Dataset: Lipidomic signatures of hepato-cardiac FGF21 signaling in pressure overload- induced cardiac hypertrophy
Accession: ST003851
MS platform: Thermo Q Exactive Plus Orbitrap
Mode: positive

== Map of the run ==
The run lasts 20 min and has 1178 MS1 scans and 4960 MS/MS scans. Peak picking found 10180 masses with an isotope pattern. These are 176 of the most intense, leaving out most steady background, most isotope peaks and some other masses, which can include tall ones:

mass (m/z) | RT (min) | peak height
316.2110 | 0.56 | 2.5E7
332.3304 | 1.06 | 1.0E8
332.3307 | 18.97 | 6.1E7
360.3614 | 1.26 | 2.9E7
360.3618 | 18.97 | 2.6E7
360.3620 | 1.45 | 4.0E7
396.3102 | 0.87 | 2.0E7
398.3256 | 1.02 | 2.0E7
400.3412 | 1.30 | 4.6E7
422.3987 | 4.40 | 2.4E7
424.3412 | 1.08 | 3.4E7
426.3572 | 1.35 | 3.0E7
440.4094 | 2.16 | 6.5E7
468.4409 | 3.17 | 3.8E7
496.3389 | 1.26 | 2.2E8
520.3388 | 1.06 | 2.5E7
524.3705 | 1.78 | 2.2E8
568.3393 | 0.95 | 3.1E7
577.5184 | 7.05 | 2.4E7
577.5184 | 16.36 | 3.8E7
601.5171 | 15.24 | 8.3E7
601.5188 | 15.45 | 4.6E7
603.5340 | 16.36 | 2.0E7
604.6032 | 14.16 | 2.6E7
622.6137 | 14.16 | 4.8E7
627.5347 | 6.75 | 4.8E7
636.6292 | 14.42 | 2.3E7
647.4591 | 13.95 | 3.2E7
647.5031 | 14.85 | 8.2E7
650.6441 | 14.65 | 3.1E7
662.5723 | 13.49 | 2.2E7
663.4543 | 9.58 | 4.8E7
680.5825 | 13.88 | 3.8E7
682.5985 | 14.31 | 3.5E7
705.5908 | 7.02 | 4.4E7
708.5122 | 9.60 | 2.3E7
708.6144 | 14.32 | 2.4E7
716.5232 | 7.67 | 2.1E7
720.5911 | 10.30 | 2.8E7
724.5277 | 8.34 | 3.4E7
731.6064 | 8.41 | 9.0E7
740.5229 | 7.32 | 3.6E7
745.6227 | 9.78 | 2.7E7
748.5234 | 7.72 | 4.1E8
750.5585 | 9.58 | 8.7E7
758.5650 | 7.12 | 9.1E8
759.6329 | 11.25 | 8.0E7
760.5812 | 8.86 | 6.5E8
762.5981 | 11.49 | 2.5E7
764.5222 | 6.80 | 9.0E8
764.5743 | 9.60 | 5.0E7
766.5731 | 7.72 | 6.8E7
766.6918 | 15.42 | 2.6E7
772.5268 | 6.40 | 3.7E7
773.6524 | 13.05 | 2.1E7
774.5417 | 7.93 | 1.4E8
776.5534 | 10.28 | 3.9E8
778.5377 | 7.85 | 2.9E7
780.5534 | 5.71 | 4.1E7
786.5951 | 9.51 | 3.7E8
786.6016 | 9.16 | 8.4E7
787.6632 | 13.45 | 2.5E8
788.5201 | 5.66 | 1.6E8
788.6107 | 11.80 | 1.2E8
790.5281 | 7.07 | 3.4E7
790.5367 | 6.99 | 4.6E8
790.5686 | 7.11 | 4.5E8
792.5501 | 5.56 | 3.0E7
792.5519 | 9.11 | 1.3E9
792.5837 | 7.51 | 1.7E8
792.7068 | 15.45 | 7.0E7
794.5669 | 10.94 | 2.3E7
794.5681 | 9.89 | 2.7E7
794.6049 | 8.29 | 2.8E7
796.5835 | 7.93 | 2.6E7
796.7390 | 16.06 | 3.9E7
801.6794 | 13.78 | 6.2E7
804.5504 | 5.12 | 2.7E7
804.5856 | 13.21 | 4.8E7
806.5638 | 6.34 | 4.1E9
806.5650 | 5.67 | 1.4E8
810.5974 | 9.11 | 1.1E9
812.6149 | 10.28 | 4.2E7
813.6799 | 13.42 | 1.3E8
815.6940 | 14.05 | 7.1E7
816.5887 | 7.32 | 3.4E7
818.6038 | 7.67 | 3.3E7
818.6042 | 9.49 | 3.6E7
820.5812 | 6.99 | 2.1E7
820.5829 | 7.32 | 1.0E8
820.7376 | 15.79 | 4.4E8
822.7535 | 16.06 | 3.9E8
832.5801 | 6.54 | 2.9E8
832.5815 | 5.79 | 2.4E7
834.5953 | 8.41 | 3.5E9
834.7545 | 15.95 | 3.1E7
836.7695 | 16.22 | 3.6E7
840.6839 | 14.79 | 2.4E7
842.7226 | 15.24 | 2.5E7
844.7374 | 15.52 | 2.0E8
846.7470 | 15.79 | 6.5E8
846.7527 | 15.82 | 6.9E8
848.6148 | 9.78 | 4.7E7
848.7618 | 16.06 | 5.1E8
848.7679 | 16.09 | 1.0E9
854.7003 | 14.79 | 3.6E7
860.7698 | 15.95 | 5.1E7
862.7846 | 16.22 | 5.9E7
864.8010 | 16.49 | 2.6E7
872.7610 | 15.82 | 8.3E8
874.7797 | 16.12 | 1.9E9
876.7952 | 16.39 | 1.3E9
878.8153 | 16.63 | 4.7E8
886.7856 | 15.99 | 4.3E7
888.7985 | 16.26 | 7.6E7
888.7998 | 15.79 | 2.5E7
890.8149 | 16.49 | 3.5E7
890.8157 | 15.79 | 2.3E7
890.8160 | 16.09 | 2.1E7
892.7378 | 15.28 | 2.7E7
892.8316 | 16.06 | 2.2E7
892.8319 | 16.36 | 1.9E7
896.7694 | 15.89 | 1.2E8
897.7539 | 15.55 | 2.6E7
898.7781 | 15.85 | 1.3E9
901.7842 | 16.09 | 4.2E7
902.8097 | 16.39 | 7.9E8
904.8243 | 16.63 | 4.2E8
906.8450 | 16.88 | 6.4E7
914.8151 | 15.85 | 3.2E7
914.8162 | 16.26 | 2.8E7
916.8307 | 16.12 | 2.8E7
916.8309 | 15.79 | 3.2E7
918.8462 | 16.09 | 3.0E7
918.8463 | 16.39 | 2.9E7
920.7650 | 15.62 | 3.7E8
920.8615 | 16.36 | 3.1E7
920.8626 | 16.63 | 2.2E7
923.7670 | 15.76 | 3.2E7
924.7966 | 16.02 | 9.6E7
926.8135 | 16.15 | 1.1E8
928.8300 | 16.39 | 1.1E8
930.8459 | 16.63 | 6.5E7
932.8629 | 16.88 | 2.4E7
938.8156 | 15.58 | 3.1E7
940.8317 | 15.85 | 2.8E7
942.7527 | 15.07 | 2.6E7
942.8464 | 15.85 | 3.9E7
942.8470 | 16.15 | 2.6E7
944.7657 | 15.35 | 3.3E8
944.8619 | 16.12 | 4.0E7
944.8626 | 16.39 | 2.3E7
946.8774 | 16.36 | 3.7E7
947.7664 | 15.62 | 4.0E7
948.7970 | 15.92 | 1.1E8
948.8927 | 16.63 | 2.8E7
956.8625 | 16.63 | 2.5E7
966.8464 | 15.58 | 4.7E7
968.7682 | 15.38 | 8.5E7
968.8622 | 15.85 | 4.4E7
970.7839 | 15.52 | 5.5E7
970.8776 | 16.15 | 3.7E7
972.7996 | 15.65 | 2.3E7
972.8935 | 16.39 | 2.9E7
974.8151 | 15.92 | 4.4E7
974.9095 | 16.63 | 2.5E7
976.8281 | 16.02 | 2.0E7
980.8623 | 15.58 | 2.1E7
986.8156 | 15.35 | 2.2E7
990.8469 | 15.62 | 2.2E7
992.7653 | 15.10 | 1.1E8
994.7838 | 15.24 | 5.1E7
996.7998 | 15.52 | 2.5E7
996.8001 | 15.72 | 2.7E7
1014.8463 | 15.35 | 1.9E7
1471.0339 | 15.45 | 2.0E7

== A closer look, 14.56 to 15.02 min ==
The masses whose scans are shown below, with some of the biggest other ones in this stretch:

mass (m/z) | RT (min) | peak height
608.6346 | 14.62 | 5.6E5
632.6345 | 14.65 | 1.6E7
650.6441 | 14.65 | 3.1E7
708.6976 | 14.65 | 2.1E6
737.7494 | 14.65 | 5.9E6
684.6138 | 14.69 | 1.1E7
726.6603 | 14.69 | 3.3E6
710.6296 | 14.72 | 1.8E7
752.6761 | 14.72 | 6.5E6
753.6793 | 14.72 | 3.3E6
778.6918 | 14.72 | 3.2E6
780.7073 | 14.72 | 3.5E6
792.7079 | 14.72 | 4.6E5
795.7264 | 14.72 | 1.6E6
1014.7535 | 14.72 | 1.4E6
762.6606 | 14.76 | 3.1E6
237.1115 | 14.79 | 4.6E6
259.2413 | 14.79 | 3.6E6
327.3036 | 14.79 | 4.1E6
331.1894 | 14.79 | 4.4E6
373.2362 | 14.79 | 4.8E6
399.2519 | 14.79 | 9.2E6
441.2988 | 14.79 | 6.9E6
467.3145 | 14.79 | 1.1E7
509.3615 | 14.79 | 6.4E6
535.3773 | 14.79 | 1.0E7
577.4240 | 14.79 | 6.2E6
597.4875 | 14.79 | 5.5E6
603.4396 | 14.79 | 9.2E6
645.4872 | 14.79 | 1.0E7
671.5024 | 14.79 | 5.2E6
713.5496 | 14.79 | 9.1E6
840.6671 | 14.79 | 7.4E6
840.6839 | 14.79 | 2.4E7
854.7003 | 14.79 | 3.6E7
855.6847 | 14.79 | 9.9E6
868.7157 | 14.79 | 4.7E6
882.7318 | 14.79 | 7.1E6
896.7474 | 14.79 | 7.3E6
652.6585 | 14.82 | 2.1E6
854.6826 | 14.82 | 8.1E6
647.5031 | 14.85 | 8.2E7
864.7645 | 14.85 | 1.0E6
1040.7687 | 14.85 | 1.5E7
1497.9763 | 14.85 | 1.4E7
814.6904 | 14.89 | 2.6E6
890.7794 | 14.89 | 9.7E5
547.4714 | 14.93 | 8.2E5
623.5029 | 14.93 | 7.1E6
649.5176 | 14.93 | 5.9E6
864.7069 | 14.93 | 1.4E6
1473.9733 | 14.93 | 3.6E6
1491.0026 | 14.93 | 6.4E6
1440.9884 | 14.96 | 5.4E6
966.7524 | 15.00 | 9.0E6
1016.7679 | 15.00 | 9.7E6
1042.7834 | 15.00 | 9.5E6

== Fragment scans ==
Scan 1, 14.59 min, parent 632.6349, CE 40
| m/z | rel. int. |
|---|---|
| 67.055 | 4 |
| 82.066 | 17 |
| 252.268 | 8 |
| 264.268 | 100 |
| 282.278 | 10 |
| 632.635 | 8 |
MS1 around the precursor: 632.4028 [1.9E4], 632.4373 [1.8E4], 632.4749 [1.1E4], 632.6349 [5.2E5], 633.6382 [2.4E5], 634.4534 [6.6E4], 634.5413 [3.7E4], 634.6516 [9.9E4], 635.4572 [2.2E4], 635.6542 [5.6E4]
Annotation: The ion is C42H82NO2+. (p = 1.00). Class: Sphingolipids.
Annotated peaks: 67.055 C5H7+ | 82.066 C5H8N+ | 252.268 C17H34N+ | 264.268 C18H34N+ | 282.278 C18H36NO+ | 632.635 C42H82NO2+ (precursor)

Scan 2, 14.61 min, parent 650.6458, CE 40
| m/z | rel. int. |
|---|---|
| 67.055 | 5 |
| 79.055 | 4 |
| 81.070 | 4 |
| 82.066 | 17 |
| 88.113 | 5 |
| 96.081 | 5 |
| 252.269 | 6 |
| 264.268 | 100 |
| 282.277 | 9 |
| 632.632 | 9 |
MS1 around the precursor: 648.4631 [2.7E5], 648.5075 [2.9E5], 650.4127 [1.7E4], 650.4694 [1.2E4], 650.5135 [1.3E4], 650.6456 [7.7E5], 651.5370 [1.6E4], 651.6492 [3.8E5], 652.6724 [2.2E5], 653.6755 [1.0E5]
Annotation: Level 3: Cer 18:1;O2/24:0 | C42H83NO3 | [M+H]+. Double-bond positions are not determined.
Annotated peaks: 67.055 C5H7+ | 79.055 C6H7+ | 81.070 C6H9+ | 82.066 C5H8N+ | 88.113 C5H14N+ | 96.081 C6H10N+ | 252.269 C17H34N+ | 264.268 C18H34N+ | 632.632 C42H82NO2+ (loss of H2O)

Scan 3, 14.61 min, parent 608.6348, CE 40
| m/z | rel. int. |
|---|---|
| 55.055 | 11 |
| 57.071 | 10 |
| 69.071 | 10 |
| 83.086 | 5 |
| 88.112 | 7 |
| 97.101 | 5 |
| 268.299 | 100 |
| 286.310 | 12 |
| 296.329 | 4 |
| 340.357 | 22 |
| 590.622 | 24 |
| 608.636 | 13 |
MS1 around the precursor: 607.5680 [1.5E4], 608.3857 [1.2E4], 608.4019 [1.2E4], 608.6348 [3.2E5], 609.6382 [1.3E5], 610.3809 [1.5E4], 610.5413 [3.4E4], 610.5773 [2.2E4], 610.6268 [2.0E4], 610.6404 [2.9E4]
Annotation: Ion C40H82NO2+, likely [M+H]+ of C40H81NO2; structure open. (p = 0.85).
Annotated peaks: 55.055 C4H7+ | 57.071 C4H9+ | 69.071 C5H9+ | 83.086 C6H11+ | 88.112 C5H14N+ | 97.101 C7H13+ | 268.299 C18H38N+ | 286.310 C18H40NO+ | 340.357 C22H46NO+ | 590.622 C40H80NO+ (loss of H2O) | 608.636 C40H82NO2+ (precursor)

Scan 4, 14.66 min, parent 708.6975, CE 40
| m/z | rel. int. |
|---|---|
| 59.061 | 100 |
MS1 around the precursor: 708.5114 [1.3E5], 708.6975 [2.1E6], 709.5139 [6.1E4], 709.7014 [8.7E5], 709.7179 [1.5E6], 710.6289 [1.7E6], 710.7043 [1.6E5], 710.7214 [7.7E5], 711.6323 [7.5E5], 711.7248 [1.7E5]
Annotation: Low-mass fragments fit 59.061 C2H7N2+. Ranked ion formulas (unconfirmed): C44H90N3O3+, score 0.10.

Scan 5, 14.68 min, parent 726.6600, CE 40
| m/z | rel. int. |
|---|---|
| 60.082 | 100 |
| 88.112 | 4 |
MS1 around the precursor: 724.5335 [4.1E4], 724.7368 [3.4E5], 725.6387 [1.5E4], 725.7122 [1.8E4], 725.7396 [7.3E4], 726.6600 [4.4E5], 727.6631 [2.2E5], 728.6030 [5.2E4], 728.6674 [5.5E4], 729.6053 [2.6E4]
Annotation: The ion is C44H88NO6+. (p = 0.95)

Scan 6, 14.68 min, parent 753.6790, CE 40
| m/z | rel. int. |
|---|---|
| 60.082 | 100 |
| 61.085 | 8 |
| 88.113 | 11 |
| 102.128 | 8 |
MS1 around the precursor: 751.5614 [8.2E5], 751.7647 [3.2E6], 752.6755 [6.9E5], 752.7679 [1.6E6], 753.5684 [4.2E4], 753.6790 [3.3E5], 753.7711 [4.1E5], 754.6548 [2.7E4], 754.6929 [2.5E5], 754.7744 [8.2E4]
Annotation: Best ion formula, uncertain: C46H90NO6+. What was isolated is the M+1 isotope of that ion. (p = 0.70) The spectrum may be mixed.

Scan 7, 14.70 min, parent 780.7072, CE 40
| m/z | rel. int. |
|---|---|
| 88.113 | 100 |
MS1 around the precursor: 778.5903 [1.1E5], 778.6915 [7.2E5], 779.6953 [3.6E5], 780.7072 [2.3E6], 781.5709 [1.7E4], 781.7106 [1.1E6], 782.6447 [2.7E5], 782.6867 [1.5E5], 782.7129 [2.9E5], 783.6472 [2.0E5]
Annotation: The ion is C48H94NO6+. (p = 0.95) Class: Glycerolipids.

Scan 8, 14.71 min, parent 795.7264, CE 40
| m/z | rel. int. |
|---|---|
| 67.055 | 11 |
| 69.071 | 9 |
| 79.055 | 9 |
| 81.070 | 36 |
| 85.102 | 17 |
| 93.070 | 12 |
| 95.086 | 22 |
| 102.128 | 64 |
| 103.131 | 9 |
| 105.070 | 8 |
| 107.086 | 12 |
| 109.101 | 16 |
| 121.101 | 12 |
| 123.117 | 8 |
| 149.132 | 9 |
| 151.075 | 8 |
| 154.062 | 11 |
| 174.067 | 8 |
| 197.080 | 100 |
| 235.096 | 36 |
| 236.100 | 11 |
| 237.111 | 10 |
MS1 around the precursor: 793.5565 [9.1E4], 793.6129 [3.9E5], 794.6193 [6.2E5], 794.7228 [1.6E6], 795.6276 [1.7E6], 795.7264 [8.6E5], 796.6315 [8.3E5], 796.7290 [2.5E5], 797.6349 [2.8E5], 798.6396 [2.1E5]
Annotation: Low-mass fragments fit 149.132 C11H17+, 123.117 C9H15+, 121.101 C9H13+, 109.101 C8H13+, 107.086 C8H11+, 105.070 C8H9+, 102.128 C6H16N+, 95.086 C7H11+, 93.070 C7H9+, 85.102 C6H13+, 81.070 C6H9+, 79.055 C6H7+, 69.071 C5H9+, 67.055 C5H7+. The spectrum may be mixed.

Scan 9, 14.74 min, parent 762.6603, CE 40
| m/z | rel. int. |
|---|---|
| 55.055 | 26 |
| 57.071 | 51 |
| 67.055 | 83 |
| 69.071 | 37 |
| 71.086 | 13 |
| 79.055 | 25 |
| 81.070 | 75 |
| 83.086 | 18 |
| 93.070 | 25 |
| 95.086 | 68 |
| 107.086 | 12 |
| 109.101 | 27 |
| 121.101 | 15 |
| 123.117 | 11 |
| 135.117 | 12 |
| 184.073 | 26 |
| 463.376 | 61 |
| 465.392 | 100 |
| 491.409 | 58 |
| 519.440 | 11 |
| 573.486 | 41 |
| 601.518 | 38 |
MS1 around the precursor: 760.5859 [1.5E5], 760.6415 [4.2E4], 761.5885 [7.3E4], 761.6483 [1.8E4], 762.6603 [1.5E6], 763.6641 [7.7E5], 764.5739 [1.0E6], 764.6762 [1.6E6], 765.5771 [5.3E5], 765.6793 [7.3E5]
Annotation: triacylglycerol; TG 44:3; C47H84O6; [M+NH4]+. Sum composition; the individual chains are not resolved.
Annotated peaks: 55.055 C4H7+ | 57.071 C4H9+ | 67.055 C5H7+ | 69.071 C5H9+ | 71.086 C5H11+ | 79.055 C6H7+ | 81.070 C6H9+ | 83.086 C6H11+ | 93.070 C7H9+ | 95.086 C7H11+ | 107.086 C8H11+ | 109.101 C8H13+ | 121.101 C9H13+ | 123.117 C9H15+ | 135.117 C10H15+ | 491.409 C31H55O4+ | 519.440 C33H59O4+ | 573.486 C37H65O4+ | 601.518 C39H69O4+

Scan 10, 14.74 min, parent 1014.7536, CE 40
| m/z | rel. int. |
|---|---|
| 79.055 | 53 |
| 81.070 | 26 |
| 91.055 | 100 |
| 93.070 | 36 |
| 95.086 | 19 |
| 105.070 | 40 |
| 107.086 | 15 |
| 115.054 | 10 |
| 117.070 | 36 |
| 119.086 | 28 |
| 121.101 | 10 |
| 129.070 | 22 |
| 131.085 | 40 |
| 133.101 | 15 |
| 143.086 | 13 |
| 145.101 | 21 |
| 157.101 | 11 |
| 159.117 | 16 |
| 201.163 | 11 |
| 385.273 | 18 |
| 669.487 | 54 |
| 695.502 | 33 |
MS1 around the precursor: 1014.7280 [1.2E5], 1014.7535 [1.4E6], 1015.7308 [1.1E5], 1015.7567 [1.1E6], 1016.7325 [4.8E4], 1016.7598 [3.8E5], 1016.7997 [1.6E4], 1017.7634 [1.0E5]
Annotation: The ion is C67H100NO6+. (p = 0.92). Class: Glycerolipids.
Annotated peaks: 79.055 C6H7+ | 81.070 C6H9+ | 91.055 C7H7+ | 93.070 C7H9+ | 95.086 C7H11+ | 105.070 C8H9+ | 107.086 C8H11+ | 115.054 C9H7+ | 117.070 C9H9+ | 119.086 C9H11+ | 121.101 C9H13+ | 129.070 C10H9+ | 131.085 C10H11+ | 133.101 C10H13+ | 143.086 C11H11+ | 145.101 C11H13+ | 157.101 C12H13+ | 159.117 C12H15+ | 201.163 C15H21+ | 385.273 C25H37O3+ | 669.487 C45H65O4+ | 695.502 C47H67O4+

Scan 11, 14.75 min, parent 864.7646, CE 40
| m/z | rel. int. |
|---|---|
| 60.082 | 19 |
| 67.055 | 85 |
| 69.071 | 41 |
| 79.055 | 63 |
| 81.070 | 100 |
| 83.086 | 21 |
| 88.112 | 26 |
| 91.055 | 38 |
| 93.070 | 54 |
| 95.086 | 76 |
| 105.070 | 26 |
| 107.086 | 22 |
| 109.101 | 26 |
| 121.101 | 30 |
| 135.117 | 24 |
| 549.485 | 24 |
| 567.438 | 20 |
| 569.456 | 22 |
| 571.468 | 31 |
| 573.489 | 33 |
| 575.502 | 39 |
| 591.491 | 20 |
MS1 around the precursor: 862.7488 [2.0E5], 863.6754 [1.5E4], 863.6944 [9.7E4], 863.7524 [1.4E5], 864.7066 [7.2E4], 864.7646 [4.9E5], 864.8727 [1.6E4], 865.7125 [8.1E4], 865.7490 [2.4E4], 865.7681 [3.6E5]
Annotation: Best ion formula, uncertain: C53H102NO7+. (p = 0.73).
Annotated peaks: 67.055 C5H7+ | 69.071 C5H9+ | 79.055 C6H7+ | 81.070 C6H9+ | 83.086 C6H11+ | 91.055 C7H7+ | 93.070 C7H9+ | 95.086 C7H11+ | 105.070 C8H9+ | 107.086 C8H11+ | 109.101 C8H13+ | 121.101 C9H13+ | 135.117 C10H15+ | 575.502 C37H67O4+ | 591.491 C36H65NO5+•

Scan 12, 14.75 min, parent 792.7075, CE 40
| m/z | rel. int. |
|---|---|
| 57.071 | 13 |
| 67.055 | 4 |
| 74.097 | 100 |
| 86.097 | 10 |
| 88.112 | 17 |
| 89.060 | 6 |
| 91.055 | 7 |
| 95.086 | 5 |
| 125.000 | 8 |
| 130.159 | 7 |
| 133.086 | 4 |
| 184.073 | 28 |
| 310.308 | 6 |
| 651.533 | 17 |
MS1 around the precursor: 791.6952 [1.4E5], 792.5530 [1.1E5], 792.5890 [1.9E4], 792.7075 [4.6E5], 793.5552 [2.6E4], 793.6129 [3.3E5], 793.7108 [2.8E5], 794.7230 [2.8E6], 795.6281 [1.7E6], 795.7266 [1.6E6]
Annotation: Best ion formula, uncertain: C49H94NO6+. (p = 0.68).
Annotated peaks: 57.071 C4H9+ | 67.055 C5H7+ | 74.097 C4H12N+ | 86.097 C5H12N+ | 88.112 C5H14N+ | 91.055 C7H7+ | 95.086 C7H11+ | 130.159 C8H20N+

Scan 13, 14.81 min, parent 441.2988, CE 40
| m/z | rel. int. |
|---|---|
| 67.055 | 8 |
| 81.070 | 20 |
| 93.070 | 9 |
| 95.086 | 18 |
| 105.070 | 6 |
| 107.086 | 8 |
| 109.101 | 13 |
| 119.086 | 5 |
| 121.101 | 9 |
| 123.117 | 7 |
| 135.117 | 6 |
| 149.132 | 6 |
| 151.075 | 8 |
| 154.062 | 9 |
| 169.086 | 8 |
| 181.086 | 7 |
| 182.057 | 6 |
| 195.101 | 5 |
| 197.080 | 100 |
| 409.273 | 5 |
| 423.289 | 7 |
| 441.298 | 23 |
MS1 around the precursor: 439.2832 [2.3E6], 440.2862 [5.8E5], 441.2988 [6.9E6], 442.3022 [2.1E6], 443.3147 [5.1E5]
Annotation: Best ion formula, uncertain: C28H41O4+. (p = 0.89).
Annotated peaks: 67.055 C5H7+ | 81.070 C6H9+ | 93.070 C7H9+ | 95.086 C7H11+ | 105.070 C8H9+ | 107.086 C8H11+ | 109.101 C8H13+ | 119.086 C9H11+ | 121.101 C9H13+ | 123.117 C9H15+ | 135.117 C10H15+ | 149.132 C11H17+ | 151.075 C9H11O2+ | 169.086 C9H13O3+ | 181.086 C10H13O3+ | 195.101 C11H15O3+ | 197.080 C10H13O4+ | 409.273 C27H37O3+ (loss of CH4O) | 423.289 C28H39O3+ (loss of H2O) | 441.298 C28H41O4+ (precursor)

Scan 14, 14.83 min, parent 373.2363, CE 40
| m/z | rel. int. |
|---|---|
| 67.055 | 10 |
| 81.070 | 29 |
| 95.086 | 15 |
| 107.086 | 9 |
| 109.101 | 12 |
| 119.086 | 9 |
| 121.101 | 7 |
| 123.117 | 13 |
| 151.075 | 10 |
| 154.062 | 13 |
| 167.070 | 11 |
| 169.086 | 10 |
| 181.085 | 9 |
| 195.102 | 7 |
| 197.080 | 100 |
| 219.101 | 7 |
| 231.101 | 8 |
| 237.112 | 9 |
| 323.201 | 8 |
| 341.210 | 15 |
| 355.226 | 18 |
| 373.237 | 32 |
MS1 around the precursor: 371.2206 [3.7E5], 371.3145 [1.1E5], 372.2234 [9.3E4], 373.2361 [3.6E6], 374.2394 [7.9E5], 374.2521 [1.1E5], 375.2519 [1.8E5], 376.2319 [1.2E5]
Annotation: The ion is C23H33O4+. (p = 0.98).
Ranked candidates for C23H32O4 [M+H]+: Metachromin T, COc1cc(OC)c2c(c1O)C=CC(C)(CCC1(C)CCC=C(C)C1C)O2: 0.05 | CC=C(CC1=C(C)C(=O)C(OC)=C(OC)C1=O)CC(C)(C)CC=C1CC1C: 0.04 | COC1=CC(=O)C(OC)=C(CC2(C)C(C)CCC3(C)C(C)=CCCC32)C1=O: 0.03 | other: 0.88
Annotated peaks: 67.055 C5H7+ | 81.070 C6H9+ | 95.086 C7H11+ | 107.086 C8H11+ | 109.101 C8H13+ | 119.086 C9H11+ | 121.101 C9H13+ | 123.117 C9H15+ | 167.070 C9H11O3+ | 169.086 C9H13O3+ | 195.102 C11H15O3+ | 197.080 C10H13O4+ | 231.101 C14H15O3+ | 237.112 C13H17O4+ | 323.201 C22H27O2+ | 341.210 C22H29O3+ (loss of CH4O) | 373.237 C23H33O4+ (precursor)

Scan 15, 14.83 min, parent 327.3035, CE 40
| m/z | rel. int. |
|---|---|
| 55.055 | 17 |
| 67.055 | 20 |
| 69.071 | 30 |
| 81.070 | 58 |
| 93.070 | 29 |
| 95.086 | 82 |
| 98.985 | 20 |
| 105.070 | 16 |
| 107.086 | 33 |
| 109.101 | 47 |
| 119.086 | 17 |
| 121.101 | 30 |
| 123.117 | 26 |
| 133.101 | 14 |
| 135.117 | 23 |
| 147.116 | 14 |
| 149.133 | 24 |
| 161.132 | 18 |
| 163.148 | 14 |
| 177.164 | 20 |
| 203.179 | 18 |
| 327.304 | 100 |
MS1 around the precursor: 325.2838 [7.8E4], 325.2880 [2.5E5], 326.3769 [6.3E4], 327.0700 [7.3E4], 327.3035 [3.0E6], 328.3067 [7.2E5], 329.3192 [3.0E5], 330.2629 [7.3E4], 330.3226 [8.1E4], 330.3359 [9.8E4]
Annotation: The ion is C24H39+. (p = 0.92).
Annotated peaks: 55.055 C4H7+ | 67.055 C5H7+ | 69.071 C5H9+ | 81.070 C6H9+ | 93.070 C7H9+ | 95.086 C7H11+ | 105.070 C8H9+ | 107.086 C8H11+ | 109.101 C8H13+ | 119.086 C9H11+ | 121.101 C9H13+ | 123.117 C9H15+ | 133.101 C10H13+ | 135.117 C10H15+ | 147.116 C11H15+ | 149.133 C11H17+ | 177.164 C13H21+ | 203.179 C15H23+ | 327.304 C24H39+ (precursor)

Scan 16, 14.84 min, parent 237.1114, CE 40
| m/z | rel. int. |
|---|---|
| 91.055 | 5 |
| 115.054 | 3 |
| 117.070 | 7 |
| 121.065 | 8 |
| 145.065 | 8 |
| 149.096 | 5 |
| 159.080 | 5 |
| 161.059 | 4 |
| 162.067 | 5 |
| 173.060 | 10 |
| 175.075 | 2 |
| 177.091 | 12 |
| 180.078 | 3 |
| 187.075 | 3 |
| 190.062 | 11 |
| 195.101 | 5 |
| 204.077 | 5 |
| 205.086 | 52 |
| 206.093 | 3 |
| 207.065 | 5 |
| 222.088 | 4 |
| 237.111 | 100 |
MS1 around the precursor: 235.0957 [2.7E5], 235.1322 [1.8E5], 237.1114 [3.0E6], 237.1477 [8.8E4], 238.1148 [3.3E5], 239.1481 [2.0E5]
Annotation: The ion is C13H17O4+. (p = 1.00). Class: Benzopyrans.
Annotated peaks: 91.055 C7H7+ | 115.054 C9H7+ | 117.070 C9H9+ | 121.065 C8H9O+ | 145.065 C10H9O+ (loss of C3H8O3) | 149.096 C10H13O+ (loss of C3H4O3) | 159.080 C11H11O+ (loss of C2H6O3) | 161.059 C10H9O2+ (loss of C3H8O2) | 173.060 C11H9O2+ | 175.075 C11H11O2+ (loss of C2H6O2) | 177.091 C11H13O2+ (loss of C2H4O2) | 190.062 C11H10O3+• | 195.101 C11H15O3+ (loss of C2H2O) | 205.086 C12H13O3+ (loss of CH4O) | 207.065 C11H11O4+ (loss of C2H6) | 237.111 C13H17O4+ (precursor)

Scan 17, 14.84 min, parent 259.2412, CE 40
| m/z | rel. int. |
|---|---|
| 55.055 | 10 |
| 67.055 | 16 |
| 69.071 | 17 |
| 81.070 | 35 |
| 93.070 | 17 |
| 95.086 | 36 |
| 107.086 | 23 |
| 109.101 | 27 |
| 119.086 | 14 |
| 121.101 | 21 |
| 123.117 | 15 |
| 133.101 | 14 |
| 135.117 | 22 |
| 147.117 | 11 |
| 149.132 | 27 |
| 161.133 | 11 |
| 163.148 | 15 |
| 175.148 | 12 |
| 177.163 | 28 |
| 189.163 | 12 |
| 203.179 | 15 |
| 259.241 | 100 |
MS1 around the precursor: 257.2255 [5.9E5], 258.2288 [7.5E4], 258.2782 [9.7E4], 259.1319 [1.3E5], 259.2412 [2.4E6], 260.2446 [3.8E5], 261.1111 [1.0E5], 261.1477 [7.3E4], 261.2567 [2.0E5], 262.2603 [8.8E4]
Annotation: The ion is C19H31+. (p = 1.00).
Annotated peaks: 55.055 C4H7+ | 67.055 C5H7+ | 69.071 C5H9+ | 81.070 C6H9+ | 93.070 C7H9+ | 95.086 C7H11+ | 107.086 C8H11+ | 109.101 C8H13+ | 119.086 C9H11+ | 121.101 C9H13+ | 123.117 C9H15+ | 133.101 C10H13+ | 135.117 C10H15+ | 147.117 C11H15+ | 149.132 C11H17+ | 161.133 C12H17+ (loss of C7H14) | 163.148 C12H19+ (loss of C7H12) | 189.163 C14H21+ (loss of C5H10) | 203.179 C15H23+ (loss of C4H8) | 259.241 C19H31+ (precursor)

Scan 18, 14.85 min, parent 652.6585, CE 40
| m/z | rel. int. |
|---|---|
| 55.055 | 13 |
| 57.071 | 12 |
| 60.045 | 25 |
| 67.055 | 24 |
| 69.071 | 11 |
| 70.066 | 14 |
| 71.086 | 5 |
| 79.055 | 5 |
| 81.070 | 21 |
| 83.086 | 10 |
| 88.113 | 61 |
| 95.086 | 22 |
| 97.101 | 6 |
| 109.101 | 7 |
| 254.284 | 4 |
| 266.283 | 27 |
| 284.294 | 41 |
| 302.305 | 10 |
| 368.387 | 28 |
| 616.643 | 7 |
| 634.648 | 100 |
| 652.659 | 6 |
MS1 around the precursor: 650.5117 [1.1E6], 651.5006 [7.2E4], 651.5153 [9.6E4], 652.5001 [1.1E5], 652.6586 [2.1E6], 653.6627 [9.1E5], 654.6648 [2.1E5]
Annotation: Level 3: C42H85NO3 | [M+H]+ | Cer 42:0;O2 or isomer. (ceramide).
Annotated peaks: 95.086 C7H11+ | 97.101 C7H13+ | 109.101 C8H13+ | 254.284 C17H36N+ | 284.294 C18H38NO+ | 302.305 C18H40NO2+ | 616.643 C42H82NO+ (loss of 2 H2O) | 634.648 C42H84NO2+ (loss of H2O) | 652.659 C42H86NO3+ (precursor)

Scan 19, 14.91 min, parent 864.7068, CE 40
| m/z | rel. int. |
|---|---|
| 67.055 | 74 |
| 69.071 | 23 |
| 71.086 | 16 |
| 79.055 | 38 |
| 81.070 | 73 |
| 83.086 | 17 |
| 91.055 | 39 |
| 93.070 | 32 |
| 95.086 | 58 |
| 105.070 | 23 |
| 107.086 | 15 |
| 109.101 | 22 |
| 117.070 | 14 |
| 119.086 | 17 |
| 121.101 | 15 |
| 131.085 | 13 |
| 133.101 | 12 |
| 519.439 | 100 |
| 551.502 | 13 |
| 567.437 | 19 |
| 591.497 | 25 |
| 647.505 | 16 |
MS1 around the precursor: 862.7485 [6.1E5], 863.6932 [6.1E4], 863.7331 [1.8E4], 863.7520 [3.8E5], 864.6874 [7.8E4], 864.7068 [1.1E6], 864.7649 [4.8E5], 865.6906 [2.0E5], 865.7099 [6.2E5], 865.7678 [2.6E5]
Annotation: The ion is C55H94NO6+. (p = 0.98). Class: Glycerolipids.
Annotated peaks: 67.055 C5H7+ | 69.071 C5H9+ | 71.086 C5H11+ | 79.055 C6H7+ | 81.070 C6H9+ | 83.086 C6H11+ | 91.055 C7H7+ | 93.070 C7H9+ | 95.086 C7H11+ | 105.070 C8H9+ | 107.086 C8H11+ | 109.101 C8H13+ | 117.070 C9H9+ | 119.086 C9H11+ | 121.101 C9H13+ | 131.085 C10H11+ | 133.101 C10H13+ | 551.502 C35H67O4+ | 591.497 C37H67O5+ | 647.505 C43H67O4+

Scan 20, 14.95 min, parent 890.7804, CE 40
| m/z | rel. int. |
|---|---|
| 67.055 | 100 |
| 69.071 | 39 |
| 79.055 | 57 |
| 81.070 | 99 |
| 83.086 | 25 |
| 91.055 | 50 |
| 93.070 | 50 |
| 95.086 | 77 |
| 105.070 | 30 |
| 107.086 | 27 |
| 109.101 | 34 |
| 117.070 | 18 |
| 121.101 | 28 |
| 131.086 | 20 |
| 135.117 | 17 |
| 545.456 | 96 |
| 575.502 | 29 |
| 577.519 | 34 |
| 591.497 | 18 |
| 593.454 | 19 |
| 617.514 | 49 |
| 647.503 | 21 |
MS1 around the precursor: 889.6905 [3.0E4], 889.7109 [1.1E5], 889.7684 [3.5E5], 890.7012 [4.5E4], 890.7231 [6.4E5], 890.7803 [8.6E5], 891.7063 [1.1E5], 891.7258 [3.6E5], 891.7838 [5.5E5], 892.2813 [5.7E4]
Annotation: Ion C55H104NO7+, likely [M+NH4]+ of C55H100O7; structure open. (p = 0.91). Class: Glycerolipids.
Annotated peaks: 67.055 C5H7+ | 69.071 C5H9+ | 79.055 C6H7+ | 81.070 C6H9+ | 83.086 C6H11+ | 91.055 C7H7+ | 93.070 C7H9+ | 95.086 C7H11+ | 105.070 C8H9+ | 107.086 C8H11+ | 109.101 C8H13+ | 117.070 C9H9+ | 121.101 C9H13+ | 131.086 C10H11+ | 135.117 C10H15+ | 545.456 C35H61O4+ | 577.519 C37H69O4+ | 591.497 C37H67O5+ | 617.514 C39H69O5+

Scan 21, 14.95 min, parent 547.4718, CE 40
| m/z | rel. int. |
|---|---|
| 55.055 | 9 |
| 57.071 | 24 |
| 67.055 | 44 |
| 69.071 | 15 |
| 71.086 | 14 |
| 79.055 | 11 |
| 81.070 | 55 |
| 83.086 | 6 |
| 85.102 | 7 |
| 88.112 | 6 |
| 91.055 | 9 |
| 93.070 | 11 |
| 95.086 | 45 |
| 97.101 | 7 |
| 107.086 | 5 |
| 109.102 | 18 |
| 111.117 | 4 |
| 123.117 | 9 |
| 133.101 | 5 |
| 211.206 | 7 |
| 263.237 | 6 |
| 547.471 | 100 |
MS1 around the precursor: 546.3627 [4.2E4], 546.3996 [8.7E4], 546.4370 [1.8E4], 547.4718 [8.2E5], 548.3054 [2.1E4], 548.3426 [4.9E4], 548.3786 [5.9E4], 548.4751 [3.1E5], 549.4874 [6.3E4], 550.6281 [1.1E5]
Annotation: Ion C35H63O4+, likely [M+H-H2O]+ of C35H64O5; structure open. (p = 0.90). Class: Glycerolipids.
Annotated peaks: 55.055 C4H7+ | 57.071 C4H9+ | 67.055 C5H7+ | 69.071 C5H9+ | 71.086 C5H11+ | 79.055 C6H7+ | 81.070 C6H9+ | 83.086 C6H11+ | 85.102 C6H13+ | 91.055 C7H7+ | 93.070 C7H9+ | 95.086 C7H11+ | 97.101 C7H13+ | 107.086 C8H11+ | 109.102 C8H13+ | 111.117 C8H15+ | 123.117 C9H15+ | 133.101 C10H13+ | 211.206 C14H27O+ | 263.237 C18H31O+ | 547.471 C35H63O4+ (precursor)

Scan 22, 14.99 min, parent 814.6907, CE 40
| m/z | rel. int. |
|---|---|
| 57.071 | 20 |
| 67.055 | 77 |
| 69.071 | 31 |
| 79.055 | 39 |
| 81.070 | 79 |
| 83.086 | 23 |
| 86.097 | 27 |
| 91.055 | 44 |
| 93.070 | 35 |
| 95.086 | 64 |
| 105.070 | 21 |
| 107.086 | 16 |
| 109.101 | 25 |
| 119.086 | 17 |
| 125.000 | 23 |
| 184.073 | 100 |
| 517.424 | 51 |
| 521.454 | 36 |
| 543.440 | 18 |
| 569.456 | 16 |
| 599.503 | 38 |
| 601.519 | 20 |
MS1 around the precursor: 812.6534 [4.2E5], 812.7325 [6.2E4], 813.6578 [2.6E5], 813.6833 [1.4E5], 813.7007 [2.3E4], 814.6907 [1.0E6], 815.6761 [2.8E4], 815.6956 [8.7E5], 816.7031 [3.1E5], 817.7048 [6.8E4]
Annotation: Level 4: C51H92NO6+.
Annotated peaks: 57.071 C4H9+ | 67.055 C5H7+ | 69.071 C5H9+ | 79.055 C6H7+ | 81.070 C6H9+ | 83.086 C6H11+ | 86.097 C5H12N+ | 91.055 C7H7+ | 93.070 C7H9+ | 95.086 C7H11+ | 105.070 C8H9+ | 107.086 C8H11+ | 109.101 C8H13+ | 119.086 C9H11+ | 517.424 C33H57O4+ | 543.440 C35H59O4+ | 569.456 C37H61O4+ | 599.503 C39H67O4+ | 601.519 C39H69O4+

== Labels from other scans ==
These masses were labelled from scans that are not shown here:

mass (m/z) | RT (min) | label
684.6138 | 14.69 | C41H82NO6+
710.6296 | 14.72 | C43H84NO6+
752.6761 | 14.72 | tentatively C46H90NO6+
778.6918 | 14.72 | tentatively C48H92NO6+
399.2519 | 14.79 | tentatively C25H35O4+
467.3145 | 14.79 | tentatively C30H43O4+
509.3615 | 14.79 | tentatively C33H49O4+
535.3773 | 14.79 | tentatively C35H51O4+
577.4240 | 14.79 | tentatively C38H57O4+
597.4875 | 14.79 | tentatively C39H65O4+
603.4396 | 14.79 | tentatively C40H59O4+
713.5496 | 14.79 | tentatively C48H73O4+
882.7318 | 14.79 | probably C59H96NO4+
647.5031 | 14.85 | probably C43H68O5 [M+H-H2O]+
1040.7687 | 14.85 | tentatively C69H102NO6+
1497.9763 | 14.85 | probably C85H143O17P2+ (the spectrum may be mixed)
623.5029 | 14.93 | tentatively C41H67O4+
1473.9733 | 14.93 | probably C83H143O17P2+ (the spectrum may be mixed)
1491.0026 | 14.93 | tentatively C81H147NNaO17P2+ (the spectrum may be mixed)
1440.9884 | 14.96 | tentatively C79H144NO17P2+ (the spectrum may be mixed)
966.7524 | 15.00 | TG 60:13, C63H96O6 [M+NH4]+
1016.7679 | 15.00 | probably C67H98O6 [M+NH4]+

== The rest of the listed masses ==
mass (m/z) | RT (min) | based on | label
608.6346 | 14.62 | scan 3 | probably C40H81NO2 [M+H]+
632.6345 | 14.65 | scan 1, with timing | probably [M+H-H2O]+ of the molecule that gives 650.6441 (Cer 18:1;O2/24:0)
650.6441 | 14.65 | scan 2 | Cer 18:1;O2/24:0, C42H83NO3 [M+H]+
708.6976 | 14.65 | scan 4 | unassigned
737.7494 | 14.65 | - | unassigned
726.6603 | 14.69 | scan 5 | C44H88NO6+
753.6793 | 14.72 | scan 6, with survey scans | probably an isotope peak of 752.6761
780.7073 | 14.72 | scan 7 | C48H94NO6+
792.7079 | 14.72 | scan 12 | tentatively C49H94NO6+
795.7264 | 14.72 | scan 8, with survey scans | probably an isotope peak of 794.7231
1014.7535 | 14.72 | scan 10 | C67H100NO6+
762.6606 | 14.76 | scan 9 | TG 44:3, C47H84O6 [M+NH4]+
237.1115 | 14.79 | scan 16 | C13H17O4+
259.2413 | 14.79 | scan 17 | C19H31+
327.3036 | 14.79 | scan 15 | C24H39+
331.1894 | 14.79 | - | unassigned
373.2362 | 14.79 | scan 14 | C23H33O4+
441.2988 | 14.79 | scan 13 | tentatively C28H41O4+
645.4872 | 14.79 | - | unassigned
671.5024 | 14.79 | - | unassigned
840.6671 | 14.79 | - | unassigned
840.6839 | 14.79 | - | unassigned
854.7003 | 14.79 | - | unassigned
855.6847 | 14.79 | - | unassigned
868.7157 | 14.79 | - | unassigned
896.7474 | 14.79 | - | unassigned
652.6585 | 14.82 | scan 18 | tentatively Cer 42:0;O2 or an isomer, C42H85NO3 [M+H]+
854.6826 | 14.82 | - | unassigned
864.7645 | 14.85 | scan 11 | tentatively C53H102NO7+
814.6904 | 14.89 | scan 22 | C51H92NO6+
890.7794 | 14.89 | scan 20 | probably C55H100O7 [M+NH4]+
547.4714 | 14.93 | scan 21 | probably C35H64O5 [M+H-H2O]+
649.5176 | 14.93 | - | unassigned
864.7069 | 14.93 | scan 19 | C55H94NO6+
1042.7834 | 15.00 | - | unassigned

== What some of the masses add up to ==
- At 14.65 min, 2 masses probably come from one molecule, Cer 18:1;O2/24:0 (C42H83NO3): 650.6441 [M+H]+ and 632.6345 [M+H-H2O]+.